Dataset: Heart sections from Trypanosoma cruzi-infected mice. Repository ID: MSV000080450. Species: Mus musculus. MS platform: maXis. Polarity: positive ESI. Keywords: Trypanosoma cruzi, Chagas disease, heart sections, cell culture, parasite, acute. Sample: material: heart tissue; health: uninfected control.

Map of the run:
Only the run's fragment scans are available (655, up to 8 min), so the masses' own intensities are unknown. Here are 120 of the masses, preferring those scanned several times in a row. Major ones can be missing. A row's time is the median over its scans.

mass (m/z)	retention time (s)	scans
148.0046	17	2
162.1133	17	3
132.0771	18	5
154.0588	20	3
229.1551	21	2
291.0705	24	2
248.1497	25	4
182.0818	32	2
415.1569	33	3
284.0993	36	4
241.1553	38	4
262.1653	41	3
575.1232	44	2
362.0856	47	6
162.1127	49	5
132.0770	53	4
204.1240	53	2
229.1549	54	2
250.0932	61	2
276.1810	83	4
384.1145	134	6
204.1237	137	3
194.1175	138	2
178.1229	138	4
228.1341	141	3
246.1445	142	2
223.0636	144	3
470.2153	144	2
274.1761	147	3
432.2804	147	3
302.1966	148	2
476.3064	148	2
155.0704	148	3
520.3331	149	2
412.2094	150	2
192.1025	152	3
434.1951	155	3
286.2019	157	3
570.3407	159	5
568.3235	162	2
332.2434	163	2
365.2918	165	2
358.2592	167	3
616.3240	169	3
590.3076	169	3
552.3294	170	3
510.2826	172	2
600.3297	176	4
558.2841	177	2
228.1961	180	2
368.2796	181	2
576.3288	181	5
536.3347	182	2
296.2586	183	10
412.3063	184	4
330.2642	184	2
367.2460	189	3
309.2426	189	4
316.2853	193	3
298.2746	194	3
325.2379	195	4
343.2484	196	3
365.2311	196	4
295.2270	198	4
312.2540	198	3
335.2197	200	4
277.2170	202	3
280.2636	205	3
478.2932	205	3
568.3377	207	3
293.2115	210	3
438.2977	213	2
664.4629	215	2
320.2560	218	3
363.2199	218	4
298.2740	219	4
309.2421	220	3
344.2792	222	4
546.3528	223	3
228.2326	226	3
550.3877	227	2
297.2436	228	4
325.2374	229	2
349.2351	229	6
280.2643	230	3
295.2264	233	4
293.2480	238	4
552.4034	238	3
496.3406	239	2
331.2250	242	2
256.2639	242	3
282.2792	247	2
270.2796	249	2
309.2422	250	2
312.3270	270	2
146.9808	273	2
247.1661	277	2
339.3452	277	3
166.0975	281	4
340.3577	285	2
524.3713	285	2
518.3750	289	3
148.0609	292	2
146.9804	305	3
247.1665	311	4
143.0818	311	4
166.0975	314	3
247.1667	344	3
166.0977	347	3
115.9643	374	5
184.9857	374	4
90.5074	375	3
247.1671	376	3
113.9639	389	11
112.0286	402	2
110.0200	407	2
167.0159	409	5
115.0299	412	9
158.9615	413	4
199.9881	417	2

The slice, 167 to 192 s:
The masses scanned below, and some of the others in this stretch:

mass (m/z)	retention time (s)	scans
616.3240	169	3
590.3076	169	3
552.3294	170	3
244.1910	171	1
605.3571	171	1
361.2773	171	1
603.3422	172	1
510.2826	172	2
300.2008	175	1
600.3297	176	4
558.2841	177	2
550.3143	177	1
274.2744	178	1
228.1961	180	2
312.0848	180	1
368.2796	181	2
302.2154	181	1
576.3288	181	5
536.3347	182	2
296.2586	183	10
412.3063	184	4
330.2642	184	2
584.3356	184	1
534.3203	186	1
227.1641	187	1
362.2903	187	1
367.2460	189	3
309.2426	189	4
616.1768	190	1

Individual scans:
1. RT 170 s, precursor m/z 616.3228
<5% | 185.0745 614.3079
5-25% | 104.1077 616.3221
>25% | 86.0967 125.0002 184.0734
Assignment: A weak lead: LPC 22:6;O3, C30H50NO10P, [M+H]+. Confidence 0.65.
Annotated peaks:
86.0967 C5H12N+
104.1077 C5H14NO+
125.0002 C2H6O4P+
184.0734 C5H15NO4P+
616.3221 C30H51NO10P+ (precursor)

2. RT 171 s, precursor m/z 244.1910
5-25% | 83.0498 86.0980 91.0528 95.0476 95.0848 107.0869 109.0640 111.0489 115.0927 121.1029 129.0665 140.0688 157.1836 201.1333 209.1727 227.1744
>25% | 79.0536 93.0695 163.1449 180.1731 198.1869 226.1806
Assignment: Likely formula C13H25NO3 ([M+H]+, ion C13H26NO3+). Confidence 0.83.
Annotated peaks:
79.0536 C6H7+
83.0498 C5H7O+ (C8H19NO2 lost)
86.0980 C5H12N+ (C8H14O3 lost)
91.0528 C7H7+
93.0695 C7H9+
95.0476 C6H7O+
95.0848 C7H11+ (C6H15NO3 lost)
107.0869 C8H11+
109.0640 C7H9O+
121.1029 C9H13+
180.1731 C12H22N+ (CH2O2 + H2O lost)
198.1869 C12H24NO+ (CH2O2 lost)
226.1806 C13H24NO2+ (H2O lost)
Structure candidates for C13H25NO3 [M+H]+, most likely first:
N-Undecanoylglycine, CCCCCCCCCCC(=O)NCC(=O)O: 0.22
not listed: 0.78

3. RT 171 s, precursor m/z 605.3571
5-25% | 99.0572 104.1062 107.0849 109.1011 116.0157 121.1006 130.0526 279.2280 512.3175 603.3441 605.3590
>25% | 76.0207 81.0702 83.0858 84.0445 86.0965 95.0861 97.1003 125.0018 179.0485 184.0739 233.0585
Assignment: Fragments with one fitting formula: 104.1062 C5H14NO+, 97.1003 C7H13+, 95.0861 C7H11+, 86.0965 C5H12N+, 83.0858 C6H11+, 81.0702 C6H9+. Possible markers: 104.1062 (choline). No formula scored well. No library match.

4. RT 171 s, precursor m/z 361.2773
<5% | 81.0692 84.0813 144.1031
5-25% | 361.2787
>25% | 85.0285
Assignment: Ranked ion formulas (unconfirmed): C20H41O3S+ 0.29; C23H37O3+ 0.26. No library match.

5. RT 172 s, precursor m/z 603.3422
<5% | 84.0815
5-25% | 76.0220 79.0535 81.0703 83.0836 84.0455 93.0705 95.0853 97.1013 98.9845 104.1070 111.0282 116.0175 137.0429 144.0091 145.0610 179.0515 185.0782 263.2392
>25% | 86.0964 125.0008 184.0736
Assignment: Fragments with one fitting formula: 104.1070 C5H14NO+, 97.1013 C7H13+, 93.0705 C7H9+, 86.0964 C5H12N+, 84.0455 C4H6NO+, 81.0703 C6H9+. No formula scored well. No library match.

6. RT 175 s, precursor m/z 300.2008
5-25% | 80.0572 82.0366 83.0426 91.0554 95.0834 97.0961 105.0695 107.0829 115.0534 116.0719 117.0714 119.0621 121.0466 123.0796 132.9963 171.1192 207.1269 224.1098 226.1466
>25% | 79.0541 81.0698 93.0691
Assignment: Tentative composition C13H26N5O3+. The call may need more than this one scan. Confidence 0.52.
Annotated peaks:
79.0541 C6H7+
81.0698 C6H9+
91.0554 C7H7+
93.0691 C7H9+
105.0695 C8H9+ (C5H17N5O3 lost)
107.0829 C3H11N2O2+ (C10H15N3O lost)
115.0534 C9H7+
116.0719 C5H10NO2+ (C8H16N4O lost)
117.0714 C9H9+
119.0621 C7H7N2+
123.0796 C8H11O+ (C5H15N5O2 lost)

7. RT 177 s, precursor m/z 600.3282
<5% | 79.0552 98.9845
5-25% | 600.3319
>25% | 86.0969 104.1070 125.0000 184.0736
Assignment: Likely formula C30H50NO9P ([M+H]+, ion C30H51NO9P+). Confidence 0.72. Likely class: Glycerophospholipids.
Annotated peaks:
86.0969 C5H12N+
104.1070 C5H14NO+
125.0000 C2H6O4P+
184.0736 C5H15NO4P+

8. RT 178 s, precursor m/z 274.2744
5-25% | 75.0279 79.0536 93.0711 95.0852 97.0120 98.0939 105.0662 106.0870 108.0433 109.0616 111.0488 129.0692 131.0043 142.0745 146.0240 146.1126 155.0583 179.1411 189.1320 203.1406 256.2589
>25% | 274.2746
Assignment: Tentative composition C16H36NO2+.

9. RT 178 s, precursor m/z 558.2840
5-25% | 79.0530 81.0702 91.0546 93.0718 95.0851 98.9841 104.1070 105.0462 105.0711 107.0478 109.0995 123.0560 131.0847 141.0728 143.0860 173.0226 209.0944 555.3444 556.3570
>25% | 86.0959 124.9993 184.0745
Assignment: Fragments with one fitting formula: 143.0860 C11H11+, 104.1070 C5H14NO+, 91.0546 C7H7+, 86.0959 C5H12N+, 81.0702 C6H9+. Possible markers: 104.1070 (choline), 91.0546 (benzyl or tropylium). Ranked ion formulas (unconfirmed): C27H45NO9P+ 0.18. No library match.

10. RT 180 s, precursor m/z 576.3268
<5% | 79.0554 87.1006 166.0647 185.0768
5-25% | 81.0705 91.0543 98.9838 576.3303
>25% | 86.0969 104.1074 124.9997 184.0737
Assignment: Likely formula C28H50NO9P ([M+H]+, ion C28H51NO9P+). Confidence 0.94. Likely class: Glycerophospholipids.
Annotated peaks:
81.0705 C6H9+
86.0969 C5H12N+
91.0543 C7H7+
98.9838 H4O4P+
104.1074 C5H14NO+
124.9997 C2H6O4P+
184.0737 C5H15NO4P+
576.3303 C28H51NO9P+ (precursor)

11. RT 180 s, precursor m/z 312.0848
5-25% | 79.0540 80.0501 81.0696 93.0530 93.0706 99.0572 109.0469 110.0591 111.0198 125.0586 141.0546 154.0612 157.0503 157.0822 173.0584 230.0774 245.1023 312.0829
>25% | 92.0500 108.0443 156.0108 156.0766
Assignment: [M+H]+ of C12H14N4O4S; best candidate, uncertain: Sulfadimethoxine, COc1cc(NS(=O)(=O)c2ccc(N)cc2)nc(OC)n1. What was isolated is the M+1 isotope of that ion. Confidence 0.54.

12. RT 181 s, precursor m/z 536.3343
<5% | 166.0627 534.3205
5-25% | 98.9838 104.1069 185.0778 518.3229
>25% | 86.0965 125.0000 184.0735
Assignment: Likely formula C26H50NO8P ([M+H]+, ion C26H51NO8P+). Confidence 0.99. Likely class: Glycerophospholipids.
Annotated peaks:
86.0965 C5H12N+
98.9838 H4O4P+
104.1069 C5H14NO+
125.0000 C2H6O4P+
184.0735 C5H15NO4P+
518.3229 C26H49NO7P+ (H2O lost)

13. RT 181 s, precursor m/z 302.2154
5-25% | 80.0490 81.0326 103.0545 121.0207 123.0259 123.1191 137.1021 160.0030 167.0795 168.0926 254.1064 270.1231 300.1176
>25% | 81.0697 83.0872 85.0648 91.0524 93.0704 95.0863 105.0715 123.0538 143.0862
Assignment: Fragments with one fitting formula: 95.0863 C7H11+, 93.0704 C7H9+, 83.0872 C6H11+. No formula scored well. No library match.

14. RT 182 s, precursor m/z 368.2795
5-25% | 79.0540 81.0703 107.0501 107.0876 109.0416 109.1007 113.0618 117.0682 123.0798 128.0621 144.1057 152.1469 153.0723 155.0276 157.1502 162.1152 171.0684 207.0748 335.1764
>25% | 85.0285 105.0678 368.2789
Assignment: Tentative composition C21H38NO4+. Confidence 0.84. Likely class: Fatty Acyls.
Annotated peaks:
79.0540 C6H7+
81.0703 C6H9+
85.0285 C4H5O2+
107.0501 C7H7O+
109.1007 C8H13+
123.0798 C8H11O+
368.2789 C21H38NO4+ (precursor)

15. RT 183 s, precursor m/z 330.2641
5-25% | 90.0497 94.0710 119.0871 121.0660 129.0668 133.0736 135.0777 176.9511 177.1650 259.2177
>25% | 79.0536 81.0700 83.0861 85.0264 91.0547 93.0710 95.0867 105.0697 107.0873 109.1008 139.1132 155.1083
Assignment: Tentative composition C18H36NO4+. Confidence 0.86.
Annotated peaks:
79.0536 C6H7+
81.0700 C6H9+
83.0861 C6H11+
91.0547 C7H7+
93.0710 C7H9+
95.0867 C7H11+
105.0697 C8H9+
109.1008 C8H13+
119.0871 C9H11+
121.0660 C8H9O+
139.1132 C9H15O+ (C9H21NO3 lost)
155.1083 C9H15O2+ (C9H21NO2 lost)
177.1650 C13H21+

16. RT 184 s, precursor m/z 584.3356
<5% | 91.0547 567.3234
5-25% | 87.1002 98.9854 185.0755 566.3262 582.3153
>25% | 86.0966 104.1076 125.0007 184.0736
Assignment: A weak lead: LPC 22:6;O, C30H50NO8P, [M+H]+. Confidence 0.58.
Annotated peaks:
86.0966 C5H12N+
91.0547 C7H7+
98.9854 H4O4P+
104.1076 C5H14NO+
125.0007 C2H6O4P+
184.0736 C5H15NO4P+
566.3262 C30H49NO7P+ (H2O lost)

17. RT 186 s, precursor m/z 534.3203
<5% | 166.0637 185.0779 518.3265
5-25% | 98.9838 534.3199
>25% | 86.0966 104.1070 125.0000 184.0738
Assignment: Probably PC 18:2, C26H48NO8P, as [M+H]+. Confidence 0.70.
Annotated peaks:
86.0966 C5H12N+
98.9838 H4O4P+
104.1070 C5H14NO+
125.0000 C2H6O4P+
184.0738 C5H15NO4P+
534.3199 C26H49NO8P+ (precursor)

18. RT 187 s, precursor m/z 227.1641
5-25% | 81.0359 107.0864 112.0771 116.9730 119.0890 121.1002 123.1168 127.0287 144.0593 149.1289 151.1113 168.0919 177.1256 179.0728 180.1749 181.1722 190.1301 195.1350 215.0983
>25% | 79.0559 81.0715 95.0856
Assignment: Likely formula C13H22O3 ([M+H]+, ion C13H23O3+). Confidence 0.76.
Annotated peaks:
79.0559 C6H7+ (C7H16O3 lost)
81.0715 C6H9+ (C7H14O3 lost)
95.0856 C7H11+ (C6H12O3 lost)
107.0864 C8H11+ (C5H12O3 lost)
121.1002 C9H13+ (C4H10O3 lost)
123.1168 C9H15+ (C4H8O3 lost)
151.1113 C10H15O+ (C3H8O2 lost)
Structure candidates for C13H22O3 [M+H]+, most likely first:
Fresh decan-2-one, CC1CCC(C(C)C)C2(C1)OC(=O)C(C)O2: 0.14
COC(=O)CC(O)C1CCC2CC1C2(C)C: 0.04
not listed: 0.82

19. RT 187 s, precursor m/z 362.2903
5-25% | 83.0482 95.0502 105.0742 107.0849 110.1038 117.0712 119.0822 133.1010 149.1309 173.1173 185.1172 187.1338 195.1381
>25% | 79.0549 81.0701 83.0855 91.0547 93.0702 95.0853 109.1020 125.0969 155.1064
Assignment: Probably FA 18:1;O3 methyl ester, C19H36O5, as [M+NH4]+. Confidence 0.76.
Annotated peaks:
79.0549 C6H7+
81.0701 C6H9+
83.0482 C5H7O+
83.0855 C6H11+
91.0547 C7H7+
93.0702 C7H9+
95.0502 C6H7O+
95.0853 C7H11+
107.0849 C8H11+
109.1020 C8H13+
117.0712 C9H9+
125.0969 C8H13O+
133.1010 C10H13+
155.1064 C9H15O2+
173.1173 C9H17O3+ (C10H23NO2 lost)
185.1172 C10H17O3+
187.1338 C10H19O3+ (C9H21NO2 lost)
195.1381 C12H19O2+

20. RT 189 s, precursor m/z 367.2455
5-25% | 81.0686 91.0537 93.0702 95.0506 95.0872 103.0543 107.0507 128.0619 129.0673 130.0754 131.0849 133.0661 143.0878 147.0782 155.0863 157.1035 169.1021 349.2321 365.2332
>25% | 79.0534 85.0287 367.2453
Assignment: Appears at about the same time as scan 19, and together they fit one molecule, C19H36O5, as [M+NH4]+ there and [M+Na]+ here. Probably FA 18:1;O3 methyl ester, C19H36O5, as [M+Na]+. Another ion of the same compound would help confirm this. Confidence 0.72.
Annotated peaks:
85.0287 C4H5O2+
91.0537 C7H7+
93.0702 C7H9+
95.0506 C6H7O+
95.0872 C7H11+
103.0543 C8H7+
107.0507 C7H7O+
133.0661 C9H9O+
147.0782 C8H12NaO+
155.0863 C12H11+
169.1021 C13H13+
349.2321 C19H34NaO4+ (H2O lost)
367.2453 C19H36NaO5+ (precursor)

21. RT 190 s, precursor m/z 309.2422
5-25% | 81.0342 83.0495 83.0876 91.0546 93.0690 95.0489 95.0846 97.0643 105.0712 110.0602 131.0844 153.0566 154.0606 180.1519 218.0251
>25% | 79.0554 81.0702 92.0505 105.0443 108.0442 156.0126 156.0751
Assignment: Appears at about the same time as scan 19, and the two masses fit one molecule, C19H36O5, as [M+NH4]+ there and [M+H-2H2O]+ here. The ion is then C19H33O3+.

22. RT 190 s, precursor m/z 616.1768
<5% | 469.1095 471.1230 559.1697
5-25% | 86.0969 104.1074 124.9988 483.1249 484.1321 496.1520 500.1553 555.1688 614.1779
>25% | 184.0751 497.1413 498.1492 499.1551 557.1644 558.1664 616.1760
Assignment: Fragments with one fitting formula: 104.1074 C5H14NO+, 86.0969 C5H12N+. No formula scored well. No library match.

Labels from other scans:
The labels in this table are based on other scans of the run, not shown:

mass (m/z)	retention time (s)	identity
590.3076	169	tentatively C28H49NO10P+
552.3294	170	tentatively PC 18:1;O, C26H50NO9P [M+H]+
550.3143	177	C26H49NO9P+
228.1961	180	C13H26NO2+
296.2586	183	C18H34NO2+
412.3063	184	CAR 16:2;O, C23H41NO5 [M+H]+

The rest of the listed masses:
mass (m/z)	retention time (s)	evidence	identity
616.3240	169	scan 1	tentatively LPC 22:6;O3, C30H50NO10P [M+H]+
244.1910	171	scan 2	probably C13H25NO3 [M+H]+
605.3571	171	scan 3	no label
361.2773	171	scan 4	no label
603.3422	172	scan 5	no label
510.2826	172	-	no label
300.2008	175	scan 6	tentatively C13H26N5O3+
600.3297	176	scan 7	probably C30H50NO9P [M+H]+
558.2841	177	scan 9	no label
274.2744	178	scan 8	tentatively C16H36NO2+
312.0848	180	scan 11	perhaps an isotope peak of C12H15N4O4S+
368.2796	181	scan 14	tentatively C21H38NO4+
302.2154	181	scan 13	no label
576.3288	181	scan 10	probably C28H50NO9P [M+H]+
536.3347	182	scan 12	probably C26H50NO8P [M+H]+
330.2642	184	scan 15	tentatively C18H36NO4+
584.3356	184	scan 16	tentatively LPC 22:6;O, C30H50NO8P [M+H]+
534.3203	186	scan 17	likely PC 18:2, C26H48NO8P [M+H]+
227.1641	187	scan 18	probably C13H22O3 [M+H]+
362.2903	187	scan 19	likely FA 18:1;O3 methyl ester, C19H36O5 [M+NH4]+
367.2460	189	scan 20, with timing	probably [M+Na]+ of the molecule that gives 362.2903 (likely FA 18:1;O3 methyl ester)
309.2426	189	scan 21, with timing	probably [M+H-2H2O]+ of the molecule that gives 362.2903 (likely FA 18:1;O3 methyl ester)
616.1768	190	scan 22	no label

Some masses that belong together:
- At 187 s, 3 masses probably come from one molecule, likely FA 18:1;O3 methyl ester (C19H36O5): 362.2903 [M+NH4]+, 367.2460 [M+Na]+ and 309.2426 [M+H-2H2O]+.